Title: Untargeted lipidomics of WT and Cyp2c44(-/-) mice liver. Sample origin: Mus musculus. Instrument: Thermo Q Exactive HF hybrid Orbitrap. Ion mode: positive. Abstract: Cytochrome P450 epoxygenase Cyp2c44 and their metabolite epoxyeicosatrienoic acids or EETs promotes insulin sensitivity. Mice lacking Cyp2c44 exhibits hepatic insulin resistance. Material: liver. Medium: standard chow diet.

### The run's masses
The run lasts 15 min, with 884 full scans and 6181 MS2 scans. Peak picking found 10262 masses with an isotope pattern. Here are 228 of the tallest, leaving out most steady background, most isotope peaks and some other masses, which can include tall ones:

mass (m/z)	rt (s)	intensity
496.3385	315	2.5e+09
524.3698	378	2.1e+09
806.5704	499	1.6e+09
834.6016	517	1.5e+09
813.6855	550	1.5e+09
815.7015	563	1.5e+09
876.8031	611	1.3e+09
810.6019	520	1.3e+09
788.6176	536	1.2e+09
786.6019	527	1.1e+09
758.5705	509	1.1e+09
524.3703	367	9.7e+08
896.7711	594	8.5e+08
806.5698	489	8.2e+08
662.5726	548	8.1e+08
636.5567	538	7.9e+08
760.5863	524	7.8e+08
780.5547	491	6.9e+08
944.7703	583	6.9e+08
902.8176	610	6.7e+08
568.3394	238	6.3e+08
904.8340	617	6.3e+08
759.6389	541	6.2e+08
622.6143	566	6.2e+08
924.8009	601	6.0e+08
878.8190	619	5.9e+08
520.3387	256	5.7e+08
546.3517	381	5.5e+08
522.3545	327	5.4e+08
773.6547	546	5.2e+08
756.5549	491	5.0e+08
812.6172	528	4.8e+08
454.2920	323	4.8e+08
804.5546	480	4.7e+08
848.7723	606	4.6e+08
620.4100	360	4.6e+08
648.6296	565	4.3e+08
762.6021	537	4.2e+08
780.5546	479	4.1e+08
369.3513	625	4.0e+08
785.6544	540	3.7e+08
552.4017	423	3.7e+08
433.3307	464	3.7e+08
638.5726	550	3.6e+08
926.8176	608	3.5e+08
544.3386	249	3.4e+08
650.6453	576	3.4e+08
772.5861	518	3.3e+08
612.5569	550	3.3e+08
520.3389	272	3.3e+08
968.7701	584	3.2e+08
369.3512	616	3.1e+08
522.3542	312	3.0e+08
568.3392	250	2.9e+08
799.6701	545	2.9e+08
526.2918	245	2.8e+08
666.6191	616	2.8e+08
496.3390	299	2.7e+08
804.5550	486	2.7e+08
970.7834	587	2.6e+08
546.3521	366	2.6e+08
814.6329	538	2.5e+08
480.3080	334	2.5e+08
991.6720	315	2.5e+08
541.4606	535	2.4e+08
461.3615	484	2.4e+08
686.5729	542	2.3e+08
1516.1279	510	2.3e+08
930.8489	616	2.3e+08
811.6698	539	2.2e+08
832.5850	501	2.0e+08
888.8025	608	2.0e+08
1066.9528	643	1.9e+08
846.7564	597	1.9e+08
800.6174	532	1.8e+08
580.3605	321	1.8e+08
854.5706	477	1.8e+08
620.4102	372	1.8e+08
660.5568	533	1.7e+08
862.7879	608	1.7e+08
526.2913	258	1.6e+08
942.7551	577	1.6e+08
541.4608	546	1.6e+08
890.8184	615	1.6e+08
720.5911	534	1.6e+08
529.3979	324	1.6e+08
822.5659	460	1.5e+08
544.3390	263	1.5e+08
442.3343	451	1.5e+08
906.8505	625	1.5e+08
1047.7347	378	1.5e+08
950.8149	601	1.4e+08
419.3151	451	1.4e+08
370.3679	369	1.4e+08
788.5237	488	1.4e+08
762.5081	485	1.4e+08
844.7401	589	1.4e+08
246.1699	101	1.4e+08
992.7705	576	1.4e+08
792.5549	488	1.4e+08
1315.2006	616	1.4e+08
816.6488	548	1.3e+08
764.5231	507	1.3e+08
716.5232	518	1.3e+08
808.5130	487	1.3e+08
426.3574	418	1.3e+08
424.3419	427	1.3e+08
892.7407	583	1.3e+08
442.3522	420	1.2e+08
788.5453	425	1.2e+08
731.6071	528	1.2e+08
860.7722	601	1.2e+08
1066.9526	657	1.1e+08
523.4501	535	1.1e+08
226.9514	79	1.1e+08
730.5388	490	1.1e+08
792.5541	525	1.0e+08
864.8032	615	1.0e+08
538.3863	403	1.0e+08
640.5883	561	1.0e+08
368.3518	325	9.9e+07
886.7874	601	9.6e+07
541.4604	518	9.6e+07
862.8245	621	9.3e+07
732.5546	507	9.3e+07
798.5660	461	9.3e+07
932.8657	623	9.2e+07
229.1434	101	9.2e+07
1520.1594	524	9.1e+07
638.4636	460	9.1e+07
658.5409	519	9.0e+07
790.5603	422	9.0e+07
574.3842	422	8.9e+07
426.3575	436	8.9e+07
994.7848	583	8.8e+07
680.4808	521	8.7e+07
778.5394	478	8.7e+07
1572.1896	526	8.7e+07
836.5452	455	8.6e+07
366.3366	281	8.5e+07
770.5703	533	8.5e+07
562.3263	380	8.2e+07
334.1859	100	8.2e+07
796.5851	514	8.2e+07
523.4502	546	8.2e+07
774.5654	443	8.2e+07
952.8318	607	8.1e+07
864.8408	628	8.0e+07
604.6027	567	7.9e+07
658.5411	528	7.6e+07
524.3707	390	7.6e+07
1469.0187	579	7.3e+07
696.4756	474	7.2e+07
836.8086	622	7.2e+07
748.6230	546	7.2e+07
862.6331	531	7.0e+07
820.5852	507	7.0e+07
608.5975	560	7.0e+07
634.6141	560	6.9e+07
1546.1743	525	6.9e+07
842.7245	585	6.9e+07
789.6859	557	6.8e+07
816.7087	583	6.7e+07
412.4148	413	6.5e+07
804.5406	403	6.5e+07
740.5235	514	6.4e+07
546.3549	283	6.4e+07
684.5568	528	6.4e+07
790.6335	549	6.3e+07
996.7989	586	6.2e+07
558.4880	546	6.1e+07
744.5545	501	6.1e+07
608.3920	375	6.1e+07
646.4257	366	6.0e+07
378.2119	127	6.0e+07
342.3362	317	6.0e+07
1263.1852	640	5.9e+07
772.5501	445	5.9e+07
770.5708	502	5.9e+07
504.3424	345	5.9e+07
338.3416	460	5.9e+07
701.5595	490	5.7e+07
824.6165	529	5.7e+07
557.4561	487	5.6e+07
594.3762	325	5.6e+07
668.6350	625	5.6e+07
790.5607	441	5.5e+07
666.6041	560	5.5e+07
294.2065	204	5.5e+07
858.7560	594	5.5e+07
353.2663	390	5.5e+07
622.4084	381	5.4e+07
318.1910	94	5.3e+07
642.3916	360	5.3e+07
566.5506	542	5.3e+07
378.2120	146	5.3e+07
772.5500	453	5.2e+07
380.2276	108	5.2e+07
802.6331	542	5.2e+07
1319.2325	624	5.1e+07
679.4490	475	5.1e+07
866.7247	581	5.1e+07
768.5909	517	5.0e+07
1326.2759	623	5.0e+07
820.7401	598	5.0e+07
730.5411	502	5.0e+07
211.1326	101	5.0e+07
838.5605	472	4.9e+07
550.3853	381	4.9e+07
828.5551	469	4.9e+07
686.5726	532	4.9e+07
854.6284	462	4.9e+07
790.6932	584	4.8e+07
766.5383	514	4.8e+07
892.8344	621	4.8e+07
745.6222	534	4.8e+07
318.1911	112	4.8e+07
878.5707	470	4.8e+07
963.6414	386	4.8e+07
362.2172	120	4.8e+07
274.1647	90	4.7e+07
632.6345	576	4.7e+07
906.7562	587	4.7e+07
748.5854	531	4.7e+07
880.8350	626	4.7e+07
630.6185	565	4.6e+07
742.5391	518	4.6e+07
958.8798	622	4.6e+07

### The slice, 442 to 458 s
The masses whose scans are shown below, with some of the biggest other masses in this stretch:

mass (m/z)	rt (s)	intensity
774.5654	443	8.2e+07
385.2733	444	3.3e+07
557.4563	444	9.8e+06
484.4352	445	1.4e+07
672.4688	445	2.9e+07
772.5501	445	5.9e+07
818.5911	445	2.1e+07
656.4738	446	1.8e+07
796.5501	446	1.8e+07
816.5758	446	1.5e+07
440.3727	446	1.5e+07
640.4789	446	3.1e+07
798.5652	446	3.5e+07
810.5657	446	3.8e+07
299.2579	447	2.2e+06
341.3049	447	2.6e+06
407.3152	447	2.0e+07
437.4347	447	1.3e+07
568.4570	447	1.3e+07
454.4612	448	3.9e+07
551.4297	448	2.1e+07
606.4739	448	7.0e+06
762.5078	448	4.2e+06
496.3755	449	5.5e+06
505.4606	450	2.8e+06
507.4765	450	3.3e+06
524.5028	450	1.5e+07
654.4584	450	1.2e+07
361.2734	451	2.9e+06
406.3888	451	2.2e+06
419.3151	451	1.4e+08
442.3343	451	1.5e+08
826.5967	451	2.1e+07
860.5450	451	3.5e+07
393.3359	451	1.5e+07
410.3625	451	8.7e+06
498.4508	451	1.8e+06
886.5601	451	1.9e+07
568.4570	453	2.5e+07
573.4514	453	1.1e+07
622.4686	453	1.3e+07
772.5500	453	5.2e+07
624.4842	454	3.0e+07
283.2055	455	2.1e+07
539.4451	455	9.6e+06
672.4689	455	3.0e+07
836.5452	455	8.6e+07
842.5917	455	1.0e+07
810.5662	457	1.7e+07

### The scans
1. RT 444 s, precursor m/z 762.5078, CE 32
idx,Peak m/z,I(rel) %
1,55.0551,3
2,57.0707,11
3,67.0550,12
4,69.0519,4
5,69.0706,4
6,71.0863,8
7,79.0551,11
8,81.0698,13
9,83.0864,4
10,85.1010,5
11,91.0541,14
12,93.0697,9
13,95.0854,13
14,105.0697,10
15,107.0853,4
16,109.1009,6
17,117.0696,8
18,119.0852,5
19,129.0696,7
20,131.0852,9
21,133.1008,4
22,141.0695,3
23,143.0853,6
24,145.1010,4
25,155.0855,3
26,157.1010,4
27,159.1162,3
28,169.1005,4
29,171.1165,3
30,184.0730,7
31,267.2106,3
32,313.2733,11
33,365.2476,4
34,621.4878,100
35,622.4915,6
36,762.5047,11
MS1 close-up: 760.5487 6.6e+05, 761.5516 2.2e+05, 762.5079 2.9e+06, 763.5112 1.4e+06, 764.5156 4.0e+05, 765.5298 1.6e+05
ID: The ion is C43H73NO8P+. Class: Glycerophospholipids.
Annotated peaks:
- 762.5047: precursor
- 621.4878: C41H65O4+
- 365.2476: C25H33O2+
- 313.2733: C19H37O3+
- 184.0730: C5H15NO4P+
- 169.1005: C13H13+
- 157.1010: C12H13+
- 145.1010: C11H13+
- 143.0853: C11H11+
- 133.1008: C10H13+
- 131.0852: C10H11+
- 129.0696: C10H9+
- 119.0852: C9H11+
- 117.0696: C9H9+
- 109.1009: C8H13+
- 107.0853: C8H11+
- 105.0697: C8H9+
- 95.0854: C7H11+
- 93.0697: C7H9+
- 91.0541: C7H7+
- 85.1010: C6H13+
- 83.0864: C6H11+
- 81.0698: C6H9+
- 79.0551: C6H7+
- 71.0863: C5H11+
- 69.0706: C5H9+
- 67.0550: C5H7+
- 57.0707: C4H9+

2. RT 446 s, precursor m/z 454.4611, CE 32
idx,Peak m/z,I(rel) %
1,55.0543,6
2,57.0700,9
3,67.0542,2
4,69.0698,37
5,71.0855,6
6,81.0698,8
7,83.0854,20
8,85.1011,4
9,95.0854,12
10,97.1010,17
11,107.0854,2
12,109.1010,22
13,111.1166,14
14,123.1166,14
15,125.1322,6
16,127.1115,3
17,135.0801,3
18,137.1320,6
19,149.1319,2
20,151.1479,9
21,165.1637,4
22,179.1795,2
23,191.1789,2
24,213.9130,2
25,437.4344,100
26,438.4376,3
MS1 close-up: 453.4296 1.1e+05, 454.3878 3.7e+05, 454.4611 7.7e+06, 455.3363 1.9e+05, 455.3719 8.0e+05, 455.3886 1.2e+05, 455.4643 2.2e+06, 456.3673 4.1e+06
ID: Best ion formula, uncertain: C29H60NO2+.
Annotated peaks:
- 437.4344: C29H57O2+
- 151.1479: C11H19+
- 137.1320: C10H17+
- 125.1322: C9H17+
- 111.1166: C8H15+
- 109.1010: C8H13+
- 97.1010: C7H13+
- 95.0854: C7H11+
- 85.1011: C6H13+
- 83.0854: C6H11+
- 81.0698: C6H9+
- 71.0855: C5H11+
- 69.0698: C5H9+
- 57.0700: C4H9+
- 55.0543: C4H7+

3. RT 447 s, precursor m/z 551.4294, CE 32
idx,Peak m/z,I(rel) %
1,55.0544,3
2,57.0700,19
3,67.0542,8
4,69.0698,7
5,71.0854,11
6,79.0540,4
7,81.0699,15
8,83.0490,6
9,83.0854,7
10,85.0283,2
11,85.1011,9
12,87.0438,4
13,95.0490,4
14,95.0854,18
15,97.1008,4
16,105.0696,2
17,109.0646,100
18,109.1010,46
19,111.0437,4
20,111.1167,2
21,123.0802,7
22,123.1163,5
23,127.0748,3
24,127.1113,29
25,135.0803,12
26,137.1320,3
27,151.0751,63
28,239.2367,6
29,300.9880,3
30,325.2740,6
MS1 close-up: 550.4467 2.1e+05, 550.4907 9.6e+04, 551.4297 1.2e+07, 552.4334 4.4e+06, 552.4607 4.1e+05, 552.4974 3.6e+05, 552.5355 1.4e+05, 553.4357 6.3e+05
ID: Best ion formula, uncertain: C31H60NaO6+. This spectrum alone may not be enough to confirm it.
Annotated peaks:
- 325.2740: C20H37O3+
- 239.2367: C16H31O+
- 151.0751: C9H11O2+
- 135.0803: C9H11O+
- 127.1113: C8H15O+
- 111.0437: C6H7O2+
- 109.1010: C8H13+
- 109.0646: C7H9O+
- 97.1008: C7H13+
- 95.0854: C7H11+
- 95.0490: C6H7O+
- 87.0438: C4H7O2+
- 85.1011: C6H13+
- 83.0854: C6H11+
- 83.0490: C5H7O+
- 81.0699: C6H9+
- 71.0854: C5H11+
- 69.0698: C5H9+
- 67.0542: C5H7+
- 57.0700: C4H9+

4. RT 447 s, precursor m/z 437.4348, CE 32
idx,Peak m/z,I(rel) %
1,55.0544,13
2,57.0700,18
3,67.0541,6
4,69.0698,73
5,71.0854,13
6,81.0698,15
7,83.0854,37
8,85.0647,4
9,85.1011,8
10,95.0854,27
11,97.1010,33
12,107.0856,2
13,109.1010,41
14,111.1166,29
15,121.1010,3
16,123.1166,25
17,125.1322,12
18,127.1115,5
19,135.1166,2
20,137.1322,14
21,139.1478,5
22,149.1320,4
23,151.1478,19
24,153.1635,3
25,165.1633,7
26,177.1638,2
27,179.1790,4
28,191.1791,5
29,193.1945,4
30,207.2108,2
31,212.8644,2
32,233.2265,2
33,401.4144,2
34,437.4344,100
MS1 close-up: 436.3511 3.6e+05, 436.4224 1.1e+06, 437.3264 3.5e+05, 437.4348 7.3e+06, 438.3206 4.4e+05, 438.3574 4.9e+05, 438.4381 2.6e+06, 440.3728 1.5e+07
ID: Appears at about the same time as scan 2, whose fragments include this mass, so it may be a piece broken off in the ion source. From this scan alone: The ion is C29H57O2+.
Annotated peaks:
- 437.4344: precursor
- 193.1945: C14H25+
- 191.1791: C14H23+
- 179.1790: C13H23+
- 165.1633: C12H21+
- 153.1635: C11H21+
- 151.1478: C11H19+
- 149.1320: C11H17+
- 139.1478: C10H19+
- 137.1322: C10H17+
- 127.1115: C8H15O+
- 125.1322: C9H17+
- 111.1166: C8H15+
- 109.1010: C8H13+
- 97.1010: C7H13+
- 95.0854: C7H11+
- 85.1011: C6H13+
- 85.0647: C5H9O+
- 83.0854: C6H11+
- 81.0698: C6H9+
- 71.0854: C5H11+
- 69.0698: C5H9+
- 67.0541: C5H7+
- 57.0700: C4H9+
- 55.0544: C4H7+

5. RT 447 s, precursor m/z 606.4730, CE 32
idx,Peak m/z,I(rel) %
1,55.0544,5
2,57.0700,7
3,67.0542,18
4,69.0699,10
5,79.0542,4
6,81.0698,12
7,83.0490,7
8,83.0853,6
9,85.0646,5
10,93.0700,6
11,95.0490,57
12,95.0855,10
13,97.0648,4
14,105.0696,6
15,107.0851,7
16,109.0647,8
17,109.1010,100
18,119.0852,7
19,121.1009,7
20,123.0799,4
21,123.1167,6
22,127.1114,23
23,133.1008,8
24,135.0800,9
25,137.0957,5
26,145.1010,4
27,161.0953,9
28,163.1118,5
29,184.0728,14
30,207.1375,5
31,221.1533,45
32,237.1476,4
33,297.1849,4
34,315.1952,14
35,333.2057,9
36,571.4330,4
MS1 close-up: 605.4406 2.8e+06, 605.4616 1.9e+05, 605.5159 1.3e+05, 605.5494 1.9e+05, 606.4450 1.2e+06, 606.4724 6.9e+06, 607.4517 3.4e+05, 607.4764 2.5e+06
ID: C36H64NO6+; most likely C36H60O6 as [M+NH4]+. No structure assigned.
Annotated peaks:
- 571.4330: C36H59O5+
- 333.2057: C20H29O4+
- 315.1952: C20H27O3+
- 237.1476: C14H21O3+
- 221.1533: C14H21O2+
- 207.1375: C13H19O2+
- 163.1118: C11H15O+
- 161.0953: C11H13O+
- 137.0957: C9H13O+
- 135.0800: C9H11O+
- 133.1008: C10H13+
- 127.1114: C8H15O+
- 119.0852: C9H11+
- 109.1010: C8H13+
- 109.0647: C7H9O+
- 107.0851: C8H11+
- 105.0696: C8H9+
- 95.0855: C7H11+
- 95.0490: C6H7O+
- 93.0700: C7H9+
- 85.0646: C5H9O+
- 83.0853: C6H11+
- 83.0490: C5H7O+
- 81.0698: C6H9+
- 69.0699: C5H9+
- 67.0542: C5H7+
- 57.0700: C4H9+
- 55.0544: C4H7+

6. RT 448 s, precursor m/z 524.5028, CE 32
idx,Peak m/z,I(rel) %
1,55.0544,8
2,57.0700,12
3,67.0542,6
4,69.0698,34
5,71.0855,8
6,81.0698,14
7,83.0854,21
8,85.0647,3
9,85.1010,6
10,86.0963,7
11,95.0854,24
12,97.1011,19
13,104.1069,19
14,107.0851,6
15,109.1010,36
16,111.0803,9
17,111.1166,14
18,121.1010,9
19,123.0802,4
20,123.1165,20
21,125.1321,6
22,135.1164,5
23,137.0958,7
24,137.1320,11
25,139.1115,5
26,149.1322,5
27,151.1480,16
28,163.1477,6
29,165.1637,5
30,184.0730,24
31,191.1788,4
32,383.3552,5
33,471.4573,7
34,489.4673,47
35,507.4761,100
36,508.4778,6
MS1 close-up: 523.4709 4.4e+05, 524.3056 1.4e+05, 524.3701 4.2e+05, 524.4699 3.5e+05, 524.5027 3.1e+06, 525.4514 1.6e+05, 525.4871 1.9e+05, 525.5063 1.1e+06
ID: The ion is C33H66NO3+.
Annotated peaks:
- 507.4761: C33H63O3+
- 489.4673: C33H61O2+
- 471.4573: C33H59O+
- 165.1637: C12H21+
- 163.1477: C12H19+
- 151.1480: C11H19+
- 149.1322: C11H17+
- 139.1115: C9H15O+
- 137.1320: C10H17+
- 137.0958: C9H13O+
- 135.1164: C10H15+
- 125.1321: C9H17+
- 111.1166: C8H15+
- 111.0803: C7H11O+
- 109.1010: C8H13+
- 107.0851: C8H11+
- 97.1011: C7H13+
- 95.0854: C7H11+
- 85.1010: C6H13+
- 83.0854: C6H11+
- 81.0698: C6H9+
- 71.0855: C5H11+
- 69.0698: C5H9+
- 67.0542: C5H7+
- 57.0700: C4H9+
- 55.0544: C4H7+

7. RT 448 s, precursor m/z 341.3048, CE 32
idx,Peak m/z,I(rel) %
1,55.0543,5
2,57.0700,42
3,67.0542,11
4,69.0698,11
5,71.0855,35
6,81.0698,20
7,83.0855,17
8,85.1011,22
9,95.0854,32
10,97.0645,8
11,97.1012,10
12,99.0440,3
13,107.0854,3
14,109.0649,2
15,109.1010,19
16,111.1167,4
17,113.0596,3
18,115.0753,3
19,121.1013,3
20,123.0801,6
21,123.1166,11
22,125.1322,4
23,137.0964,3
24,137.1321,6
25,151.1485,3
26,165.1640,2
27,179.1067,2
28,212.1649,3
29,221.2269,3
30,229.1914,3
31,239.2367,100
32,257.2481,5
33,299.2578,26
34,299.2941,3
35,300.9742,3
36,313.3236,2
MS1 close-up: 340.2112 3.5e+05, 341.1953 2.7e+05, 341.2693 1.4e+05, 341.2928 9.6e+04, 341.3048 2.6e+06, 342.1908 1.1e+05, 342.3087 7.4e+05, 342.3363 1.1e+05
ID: Ranked ion formulas (unconfirmed): C21H41O3+ 0.84. Under C21H41O3+: assigned ions: 299.2578 C18H35O3+, 257.2481 C16H33O2+, 239.2367 C16H31O+, 137.1321 C10H17+, 109.1010 C8H13+, 97.1012 C7H13+, 97.0645 C6H9O+, 95.0854 C7H11+, 85.1011 C6H13+, 83.0855 C6H11+, 81.0698 C6H9+, 71.0855 C5H11+, 69.0698 C5H9+, 67.0542 C5H7+, 57.0700 C4H9+, 55.0543 C4H7+. Neutral losses: C3H6 to 299.2578.

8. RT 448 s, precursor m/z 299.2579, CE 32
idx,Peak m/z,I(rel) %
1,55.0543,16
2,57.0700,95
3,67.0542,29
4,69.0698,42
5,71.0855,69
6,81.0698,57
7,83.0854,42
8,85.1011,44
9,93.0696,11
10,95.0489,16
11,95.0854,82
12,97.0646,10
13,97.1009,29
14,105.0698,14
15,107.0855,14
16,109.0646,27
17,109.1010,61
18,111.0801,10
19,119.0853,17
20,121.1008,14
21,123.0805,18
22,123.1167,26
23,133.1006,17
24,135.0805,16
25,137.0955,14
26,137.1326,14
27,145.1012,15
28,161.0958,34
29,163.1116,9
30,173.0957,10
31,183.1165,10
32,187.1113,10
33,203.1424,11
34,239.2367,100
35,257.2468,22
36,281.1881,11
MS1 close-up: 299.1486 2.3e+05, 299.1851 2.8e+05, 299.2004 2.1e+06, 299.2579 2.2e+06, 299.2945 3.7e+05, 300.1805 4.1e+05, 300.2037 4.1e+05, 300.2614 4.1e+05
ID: The ion is C18H35O3+. May be an in-source fragment.
Annotated peaks:
- 257.2468: C16H33O2+
- 239.2367: C16H31O+
- 163.1116: C11H15O+
- 145.1012: C11H13+
- 137.1326: C10H17+
- 137.0955: C9H13O+
- 135.0805: C9H11O+
- 133.1006: C10H13+
- 119.0853: C9H11+
- 111.0801: C7H11O+
- 109.1010: C8H13+
- 109.0646: C7H9O+
- 107.0855: C8H11+
- 105.0698: C8H9+
- 97.1009: C7H13+
- 97.0646: C6H9O+
- 95.0854: C7H11+
- 95.0489: C6H7O+
- 93.0696: C7H9+
- 85.1011: C6H13+
- 83.0854: C6H11+
- 81.0698: C6H9+
- 71.0855: C5H11+
- 69.0698: C5H9+
- 67.0542: C5H7+
- 57.0700: C4H9+
- 55.0543: C4H7+

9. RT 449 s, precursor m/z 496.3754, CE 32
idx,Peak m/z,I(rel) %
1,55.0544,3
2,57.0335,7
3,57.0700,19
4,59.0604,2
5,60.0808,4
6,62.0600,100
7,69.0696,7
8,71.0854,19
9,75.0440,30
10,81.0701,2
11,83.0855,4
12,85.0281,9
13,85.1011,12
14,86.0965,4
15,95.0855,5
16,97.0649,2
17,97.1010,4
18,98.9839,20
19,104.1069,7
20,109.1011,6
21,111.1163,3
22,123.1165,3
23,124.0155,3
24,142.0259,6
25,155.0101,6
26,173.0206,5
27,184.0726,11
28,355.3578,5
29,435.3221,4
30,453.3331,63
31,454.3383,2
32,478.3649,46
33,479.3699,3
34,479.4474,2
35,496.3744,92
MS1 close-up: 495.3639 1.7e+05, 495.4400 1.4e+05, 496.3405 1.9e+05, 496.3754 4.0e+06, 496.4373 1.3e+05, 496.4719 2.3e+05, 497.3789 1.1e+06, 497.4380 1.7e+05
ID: The ion is C25H55NO6P+. Class: Glycerophospholipids.
Annotated peaks:
- 496.3744: precursor
- 478.3649: C25H53NO5P+
- 453.3331: C23H50O6P+
- 435.3221: C23H48O5P+
- 355.3578: C23H47O2+
- 184.0726: C5H15NO4P+
- 173.0206: C3H10O6P+
- 155.0101: C3H8O5P+
- 142.0259: C2H9NO4P+
- 109.1011: C8H13+
- 104.1069: C5H14NO+
- 98.9839: H4O4P+
- 97.1010: C7H13+
- 95.0855: C7H11+
- 85.1011: C6H13+
- 85.0281: C4H5O2+
- 83.0855: C6H11+
- 75.0440: C3H7O2+
- 71.0854: C5H11+
- 69.0696: C5H9+
- 62.0600: C2H8NO+
- 60.0808: C3H10N+
- 57.0700: C4H9+
- 57.0335: C3H5O+

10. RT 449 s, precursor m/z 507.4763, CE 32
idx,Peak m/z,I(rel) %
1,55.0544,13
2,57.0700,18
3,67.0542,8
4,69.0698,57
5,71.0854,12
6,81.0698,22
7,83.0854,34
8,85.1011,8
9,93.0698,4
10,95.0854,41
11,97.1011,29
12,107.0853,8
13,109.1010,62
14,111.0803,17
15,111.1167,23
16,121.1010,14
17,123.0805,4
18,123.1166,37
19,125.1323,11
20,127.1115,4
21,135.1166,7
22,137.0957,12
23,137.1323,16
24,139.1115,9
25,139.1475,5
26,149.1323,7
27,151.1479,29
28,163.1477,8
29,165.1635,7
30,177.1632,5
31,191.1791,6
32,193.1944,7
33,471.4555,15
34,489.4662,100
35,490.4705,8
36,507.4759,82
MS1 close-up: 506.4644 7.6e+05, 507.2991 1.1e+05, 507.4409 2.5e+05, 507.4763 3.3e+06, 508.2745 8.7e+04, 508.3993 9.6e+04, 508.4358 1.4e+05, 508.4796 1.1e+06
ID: Comes out with scan 6, which has this ion among its fragments, so it may be a piece formed before the scan. From this scan alone: The ion is C33H63O3+.
Annotated peaks:
- 507.4759: precursor
- 489.4662: C33H61O2+
- 471.4555: C33H59O+
- 193.1944: C14H25+
- 191.1791: C14H23+
- 177.1632: C13H21+
- 165.1635: C12H21+
- 163.1477: C12H19+
- 151.1479: C11H19+
- 149.1323: C11H17+
- 139.1475: C10H19+
- 139.1115: C9H15O+
- 137.1323: C10H17+
- 137.0957: C9H13O+
- 135.1166: C10H15+
- 127.1115: C8H15O+
- 125.1323: C9H17+
- 111.1167: C8H15+
- 111.0803: C7H11O+
- 109.1010: C8H13+
- 107.0853: C8H11+
- 97.1011: C7H13+
- 95.0854: C7H11+
- 93.0698: C7H9+
- 85.1011: C6H13+
- 83.0854: C6H11+
- 81.0698: C6H9+
- 71.0854: C5H11+
- 69.0698: C5H9+
- 67.0542: C5H7+
- 57.0700: C4H9+
- 55.0544: C4H7+

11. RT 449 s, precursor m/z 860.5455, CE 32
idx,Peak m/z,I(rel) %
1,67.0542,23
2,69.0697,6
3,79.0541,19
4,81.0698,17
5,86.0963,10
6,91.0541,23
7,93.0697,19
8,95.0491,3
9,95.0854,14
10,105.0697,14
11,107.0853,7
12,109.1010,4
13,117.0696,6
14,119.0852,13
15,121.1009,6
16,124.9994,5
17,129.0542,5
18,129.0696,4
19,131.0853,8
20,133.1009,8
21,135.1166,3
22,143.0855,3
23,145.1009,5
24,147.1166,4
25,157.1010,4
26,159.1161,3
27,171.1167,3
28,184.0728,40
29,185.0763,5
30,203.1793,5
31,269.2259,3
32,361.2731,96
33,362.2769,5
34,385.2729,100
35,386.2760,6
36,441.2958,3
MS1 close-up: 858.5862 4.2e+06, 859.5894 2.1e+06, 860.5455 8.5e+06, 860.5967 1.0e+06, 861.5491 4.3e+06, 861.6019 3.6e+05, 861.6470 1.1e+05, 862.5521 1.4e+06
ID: C48H79NO10P+; most likely C48H78NO10P as [M+H]+. No structure assigned. Class: Glycerophospholipids.
Annotated peaks:
- 361.2731: C23H37O3+
- 203.1793: C15H23+
- 184.0728: C5H15NO4P+
- 147.1166: C11H15+
- 145.1009: C11H13+
- 133.1009: C10H13+
- 131.0853: C10H11+
- 129.0542: C6H9O3+
- 124.9994: C2H6O4P+
- 119.0852: C9H11+
- 117.0696: C9H9+
- 109.1010: C8H13+
- 107.0853: C8H11+
- 105.0697: C8H9+
- 95.0854: C7H11+
- 93.0697: C7H9+
- 91.0541: C7H7+
- 86.0963: C5H12N+
- 81.0698: C6H9+
- 79.0541: C6H7+
- 69.0697: C5H9+
- 67.0542: C5H7+

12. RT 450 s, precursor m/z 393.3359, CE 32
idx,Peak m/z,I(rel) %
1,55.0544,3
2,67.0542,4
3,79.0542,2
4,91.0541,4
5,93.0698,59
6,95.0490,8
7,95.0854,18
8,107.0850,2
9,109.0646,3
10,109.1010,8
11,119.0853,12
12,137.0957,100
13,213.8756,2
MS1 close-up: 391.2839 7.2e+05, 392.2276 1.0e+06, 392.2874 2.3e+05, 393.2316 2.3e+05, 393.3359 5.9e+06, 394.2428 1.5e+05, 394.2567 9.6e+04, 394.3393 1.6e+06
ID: C25H45O3+; most likely C25H44O3 as [M+H]+. No structure assigned.
Annotated peaks:
- 137.0957: C9H13O+
- 119.0853: C9H11+
- 109.1010: C8H13+
- 95.0854: C7H11+
- 95.0490: C6H7O+
- 93.0698: C7H9+
- 91.0541: C7H7+

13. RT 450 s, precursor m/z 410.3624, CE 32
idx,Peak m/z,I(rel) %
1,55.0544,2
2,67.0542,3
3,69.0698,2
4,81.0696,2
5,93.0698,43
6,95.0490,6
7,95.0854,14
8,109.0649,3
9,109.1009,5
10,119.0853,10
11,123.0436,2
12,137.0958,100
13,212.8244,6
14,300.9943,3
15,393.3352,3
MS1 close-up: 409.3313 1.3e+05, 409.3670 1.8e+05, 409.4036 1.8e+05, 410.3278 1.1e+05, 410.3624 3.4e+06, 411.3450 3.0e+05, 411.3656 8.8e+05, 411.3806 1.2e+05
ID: Elutes with scan 12, and together they fit one molecule, C25H44O3, as [M+H]+ there and [M+NH4]+ here. So this ion is probably C25H48NO3+.
Annotated peaks:
- 137.0958: C9H13O+
- 119.0853: C9H11+
- 109.1009: C8H13+
- 95.0854: C7H11+
- 95.0490: C6H7O+
- 93.0698: C7H9+

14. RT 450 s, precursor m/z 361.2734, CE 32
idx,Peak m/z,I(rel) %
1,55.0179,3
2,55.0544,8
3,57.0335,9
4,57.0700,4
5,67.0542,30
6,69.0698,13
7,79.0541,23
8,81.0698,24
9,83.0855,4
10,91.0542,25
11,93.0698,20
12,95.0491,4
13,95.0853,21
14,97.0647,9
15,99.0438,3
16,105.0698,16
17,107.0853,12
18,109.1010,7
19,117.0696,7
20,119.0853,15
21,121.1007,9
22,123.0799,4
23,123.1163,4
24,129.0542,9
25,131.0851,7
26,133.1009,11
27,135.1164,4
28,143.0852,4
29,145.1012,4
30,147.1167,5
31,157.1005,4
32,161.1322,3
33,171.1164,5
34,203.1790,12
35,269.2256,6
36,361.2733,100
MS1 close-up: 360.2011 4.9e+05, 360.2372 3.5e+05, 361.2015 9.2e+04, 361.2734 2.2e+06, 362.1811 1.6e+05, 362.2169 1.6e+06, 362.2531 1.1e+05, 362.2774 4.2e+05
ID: Elutes with scan 11, whose fragments include this mass, so it may be a piece formed before the scan. Going by this scan only: The ion is C23H37O3+.
Annotated peaks:
- 361.2733: precursor
- 269.2256: C20H29+
- 203.1790: C15H23+
- 171.1164: C13H15+
- 161.1322: C12H17+
- 157.1005: C12H13+
- 147.1167: C11H15+
- 145.1012: C11H13+
- 143.0852: C11H11+
- 135.1164: C10H15+
- 133.1009: C10H13+
- 131.0851: C10H11+
- 129.0542: C6H9O3+
- 119.0853: C9H11+
- 117.0696: C9H9+
- 109.1010: C8H13+
- 107.0853: C8H11+
- 105.0698: C8H9+
- 99.0438: C5H7O2+
- 97.0647: C6H9O+
- 95.0853: C7H11+
- 95.0491: C6H7O+
- 93.0698: C7H9+
- 91.0542: C7H7+
- 83.0855: C6H11+
- 81.0698: C6H9+
- 79.0541: C6H7+
- 69.0698: C5H9+
- 67.0542: C5H7+
- 57.0700: C4H9+
- 57.0335: C3H5O+
- 55.0544: C4H7+
- 55.0179: C3H3O+

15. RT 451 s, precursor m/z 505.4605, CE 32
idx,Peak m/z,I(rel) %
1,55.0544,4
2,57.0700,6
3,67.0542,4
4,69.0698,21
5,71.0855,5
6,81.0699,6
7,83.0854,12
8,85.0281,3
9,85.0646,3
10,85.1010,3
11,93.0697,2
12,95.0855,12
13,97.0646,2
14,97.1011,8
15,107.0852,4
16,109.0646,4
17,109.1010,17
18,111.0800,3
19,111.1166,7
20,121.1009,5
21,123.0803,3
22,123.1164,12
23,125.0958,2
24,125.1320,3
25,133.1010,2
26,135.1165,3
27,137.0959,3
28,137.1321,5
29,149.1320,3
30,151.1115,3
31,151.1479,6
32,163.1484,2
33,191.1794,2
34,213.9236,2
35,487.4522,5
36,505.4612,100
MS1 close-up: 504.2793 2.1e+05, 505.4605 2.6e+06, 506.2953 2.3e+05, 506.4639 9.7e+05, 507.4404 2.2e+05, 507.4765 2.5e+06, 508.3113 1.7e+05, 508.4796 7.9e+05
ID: The ion is C33H61O3+.
Annotated peaks:
- 505.4612: precursor
- 487.4522: C33H59O2+
- 191.1794: C14H23+
- 163.1484: C12H19+
- 151.1479: C11H19+
- 151.1115: C10H15O+
- 149.1320: C11H17+
- 137.1321: C10H17+
- 137.0959: C9H13O+
- 135.1165: C10H15+
- 133.1010: C10H13+
- 125.1320: C9H17+
- 125.0958: C8H13O+
- 111.1166: C8H15+
- 111.0800: C7H11O+
- 109.1010: C8H13+
- 109.0646: C7H9O+
- 107.0852: C8H11+
- 97.1011: C7H13+
- 97.0646: C6H9O+
- 95.0855: C7H11+
- 93.0697: C7H9+
- 85.1010: C6H13+
- 85.0646: C5H9O+
- 85.0281: C4H5O2+
- 83.0854: C6H11+
- 81.0699: C6H9+
- 71.0855: C5H11+
- 69.0698: C5H9+
- 67.0542: C5H7+
- 57.0700: C4H9+
- 55.0544: C4H7+

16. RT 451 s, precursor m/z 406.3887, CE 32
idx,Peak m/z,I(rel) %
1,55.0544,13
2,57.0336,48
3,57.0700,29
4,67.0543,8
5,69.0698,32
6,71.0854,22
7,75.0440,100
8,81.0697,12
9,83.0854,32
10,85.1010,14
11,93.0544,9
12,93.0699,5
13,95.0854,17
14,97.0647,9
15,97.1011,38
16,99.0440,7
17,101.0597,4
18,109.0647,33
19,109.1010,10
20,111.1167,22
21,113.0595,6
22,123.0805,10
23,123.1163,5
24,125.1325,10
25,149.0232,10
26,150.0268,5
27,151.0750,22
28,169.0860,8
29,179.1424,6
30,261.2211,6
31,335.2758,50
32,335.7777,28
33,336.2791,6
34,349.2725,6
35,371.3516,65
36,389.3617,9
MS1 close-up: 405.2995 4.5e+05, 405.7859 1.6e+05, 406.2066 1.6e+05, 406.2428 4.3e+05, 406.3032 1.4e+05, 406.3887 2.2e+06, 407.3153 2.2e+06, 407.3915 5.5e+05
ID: C23H52NO4+; most likely C23H48O4 as [M+NH4]+. No structure assigned.
Annotated peaks:
- 389.3617: C23H49O4+
- 371.3516: C23H47O3+
- 179.1424: C12H19O+
- 125.1325: C9H17+
- 113.0595: C6H9O2+
- 111.1167: C8H15+
- 109.1010: C8H13+
- 109.0647: C7H9O+
- 101.0597: C5H9O2+
- 99.0440: C5H7O2+
- 97.1011: C7H13+
- 97.0647: C6H9O+
- 95.0854: C7H11+
- 93.0699: C7H9+
- 93.0544: C3H9O3+
- 85.1010: C6H13+
- 83.0854: C6H11+
- 81.0697: C6H9+
- 75.0440: C3H7O2+
- 71.0854: C5H11+
- 69.0698: C5H9+
- 67.0543: C5H7+
- 57.0700: C4H9+
- 57.0336: C3H5O+
- 55.0544: C4H7+
Candidates for C23H48O4 [M+NH4]+, with the chance of each:
- 1-O-(2R-hydroxy-eicosanyl)-glycerol, CCCCCCCCCCCCCCCCCCC(O)COCC(O)CO 0.10
- other 0.90

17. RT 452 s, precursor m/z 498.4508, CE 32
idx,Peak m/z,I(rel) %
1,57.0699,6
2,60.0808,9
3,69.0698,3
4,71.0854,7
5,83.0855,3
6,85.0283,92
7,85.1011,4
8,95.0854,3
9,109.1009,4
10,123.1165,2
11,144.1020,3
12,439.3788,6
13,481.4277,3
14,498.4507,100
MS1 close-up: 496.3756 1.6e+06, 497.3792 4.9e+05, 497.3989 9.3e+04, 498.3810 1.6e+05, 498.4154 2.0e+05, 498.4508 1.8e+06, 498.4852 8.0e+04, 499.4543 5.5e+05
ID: CAR 23:0, C30H59NO4, [M+H]+; acylcarnitine by its class-specific fragments. Branching and the place of the chain on the backbone are not determined.
Annotated peaks:
- 498.4507: precursor
- 439.3788: C27H51O4+
- 109.1009: C8H13+
- 85.1011: C6H13+
- 85.0283: C4H5O2+
- 71.0854: C5H11+
- 60.0808: C3H10N+
- 57.0699: C4H9+

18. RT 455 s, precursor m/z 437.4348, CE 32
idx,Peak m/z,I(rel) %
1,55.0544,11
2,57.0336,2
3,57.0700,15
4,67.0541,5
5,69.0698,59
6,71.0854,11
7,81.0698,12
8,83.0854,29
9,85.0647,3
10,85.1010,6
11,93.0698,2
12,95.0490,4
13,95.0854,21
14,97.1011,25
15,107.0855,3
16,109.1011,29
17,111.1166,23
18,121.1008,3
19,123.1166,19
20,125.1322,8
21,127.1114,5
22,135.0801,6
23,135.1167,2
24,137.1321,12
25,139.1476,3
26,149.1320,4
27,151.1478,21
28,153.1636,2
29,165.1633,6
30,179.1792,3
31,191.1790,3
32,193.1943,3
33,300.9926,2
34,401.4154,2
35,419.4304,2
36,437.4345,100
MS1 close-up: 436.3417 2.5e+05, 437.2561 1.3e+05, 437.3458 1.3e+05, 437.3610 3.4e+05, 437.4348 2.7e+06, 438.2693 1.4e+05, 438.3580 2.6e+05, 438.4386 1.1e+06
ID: Appears at about the same time as scan 2, which has this ion among its fragments, so it may be a piece broken off in the ion source. Going by this scan only: The ion is C29H57O2+.
Annotated peaks:
- 437.4345: precursor
- 193.1943: C14H25+
- 191.1790: C14H23+
- 179.1792: C13H23+
- 165.1633: C12H21+
- 153.1636: C11H21+
- 151.1478: C11H19+
- 149.1320: C11H17+
- 139.1476: C10H19+
- 137.1321: C10H17+
- 127.1114: C8H15O+
- 125.1322: C9H17+
- 111.1166: C8H15+
- 109.1011: C8H13+
- 107.0855: C8H11+
- 97.1011: C7H13+
- 95.0854: C7H11+
- 95.0490: C6H7O+
- 85.1010: C6H13+
- 85.0647: C5H9O+
- 83.0854: C6H11+
- 81.0698: C6H9+
- 71.0854: C5H11+
- 69.0698: C5H9+
- 67.0541: C5H7+
- 57.0700: C4H9+
- 55.0544: C4H7+

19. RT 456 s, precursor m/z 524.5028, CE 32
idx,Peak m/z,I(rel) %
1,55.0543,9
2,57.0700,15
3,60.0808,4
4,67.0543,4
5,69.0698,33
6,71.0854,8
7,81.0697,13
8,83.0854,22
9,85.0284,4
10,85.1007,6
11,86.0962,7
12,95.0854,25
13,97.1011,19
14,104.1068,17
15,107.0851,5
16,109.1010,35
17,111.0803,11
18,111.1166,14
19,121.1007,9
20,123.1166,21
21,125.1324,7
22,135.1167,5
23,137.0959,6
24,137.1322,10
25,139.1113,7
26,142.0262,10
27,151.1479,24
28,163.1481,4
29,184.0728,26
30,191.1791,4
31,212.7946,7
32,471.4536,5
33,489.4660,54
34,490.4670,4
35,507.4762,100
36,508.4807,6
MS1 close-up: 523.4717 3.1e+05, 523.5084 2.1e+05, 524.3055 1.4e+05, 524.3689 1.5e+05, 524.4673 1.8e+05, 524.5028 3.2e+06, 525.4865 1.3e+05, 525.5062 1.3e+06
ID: Best ion formula, uncertain: C33H66NO3+.
Annotated peaks:
- 507.4762: C33H63O3+
- 489.4660: C33H61O2+
- 471.4536: C33H59O+
- 151.1479: C11H19+
- 139.1113: C9H15O+
- 137.1322: C10H17+
- 137.0959: C9H13O+
- 135.1167: C10H15+
- 125.1324: C9H17+
- 111.1166: C8H15+
- 111.0803: C7H11O+
- 109.1010: C8H13+
- 107.0851: C8H11+
- 97.1011: C7H13+
- 95.0854: C7H11+
- 85.1007: C6H13+
- 83.0854: C6H11+
- 81.0697: C6H9+
- 71.0854: C5H11+
- 69.0698: C5H9+
- 57.0700: C4H9+
- 55.0543: C4H7+

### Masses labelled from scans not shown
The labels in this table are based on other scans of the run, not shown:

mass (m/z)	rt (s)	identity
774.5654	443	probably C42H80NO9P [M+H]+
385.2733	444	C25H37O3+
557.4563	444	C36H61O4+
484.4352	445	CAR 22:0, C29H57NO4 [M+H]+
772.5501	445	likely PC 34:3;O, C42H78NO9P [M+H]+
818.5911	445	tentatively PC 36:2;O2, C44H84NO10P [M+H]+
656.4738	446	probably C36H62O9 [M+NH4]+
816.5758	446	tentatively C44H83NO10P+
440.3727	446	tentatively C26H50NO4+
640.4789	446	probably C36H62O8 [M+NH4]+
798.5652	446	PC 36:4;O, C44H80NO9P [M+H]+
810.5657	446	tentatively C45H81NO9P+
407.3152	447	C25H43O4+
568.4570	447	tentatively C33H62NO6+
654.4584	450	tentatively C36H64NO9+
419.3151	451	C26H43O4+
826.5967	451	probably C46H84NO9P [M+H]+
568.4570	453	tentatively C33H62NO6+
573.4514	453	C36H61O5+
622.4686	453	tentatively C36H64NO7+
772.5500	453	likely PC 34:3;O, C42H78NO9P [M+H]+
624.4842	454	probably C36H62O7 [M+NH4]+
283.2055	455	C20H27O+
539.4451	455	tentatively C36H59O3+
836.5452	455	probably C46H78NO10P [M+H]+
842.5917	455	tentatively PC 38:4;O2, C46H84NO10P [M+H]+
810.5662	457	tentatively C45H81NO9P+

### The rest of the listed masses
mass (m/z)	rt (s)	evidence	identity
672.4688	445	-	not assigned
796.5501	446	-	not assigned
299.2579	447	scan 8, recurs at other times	C18H35O3+ (perhaps background, or a peak's tail)
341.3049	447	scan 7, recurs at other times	not assigned (perhaps background, or a peak's tail)
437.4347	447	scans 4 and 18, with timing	C29H57O2+, probably an in-source fragment of the molecule that gives 454.4612 (tentatively C29H60NO2+)
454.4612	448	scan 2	tentatively C29H60NO2+
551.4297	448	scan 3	tentatively C31H60NaO6+
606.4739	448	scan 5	probably C36H60O6 [M+NH4]+
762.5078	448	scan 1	C43H73NO8P+
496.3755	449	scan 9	C25H55NO6P+
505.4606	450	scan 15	C33H61O3+
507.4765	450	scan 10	C33H63O3+
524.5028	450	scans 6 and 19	C33H66NO3+
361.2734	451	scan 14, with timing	C23H37O3+, probably an in-source fragment of the molecule that gives 860.5450 (C48H78NO10P)
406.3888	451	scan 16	probably C23H48O4 [M+NH4]+
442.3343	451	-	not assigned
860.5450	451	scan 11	probably C48H78NO10P [M+H]+
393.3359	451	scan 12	probably C25H44O3 [M+H]+
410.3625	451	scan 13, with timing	probably [M+NH4]+ of the molecule that gives 393.3359 (C25H44O3)
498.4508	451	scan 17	CAR 23:0, C30H59NO4 [M+H]+
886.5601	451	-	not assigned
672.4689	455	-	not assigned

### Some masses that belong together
- At 451 s, 2 masses probably come from one molecule, C48H78NO10P: 860.5450 [M+H]+ and 361.2734 fragment.
- At 451 s, 2 masses probably come from one molecule, C25H44O3: 393.3359 [M+H]+ and 410.3625 [M+NH4]+.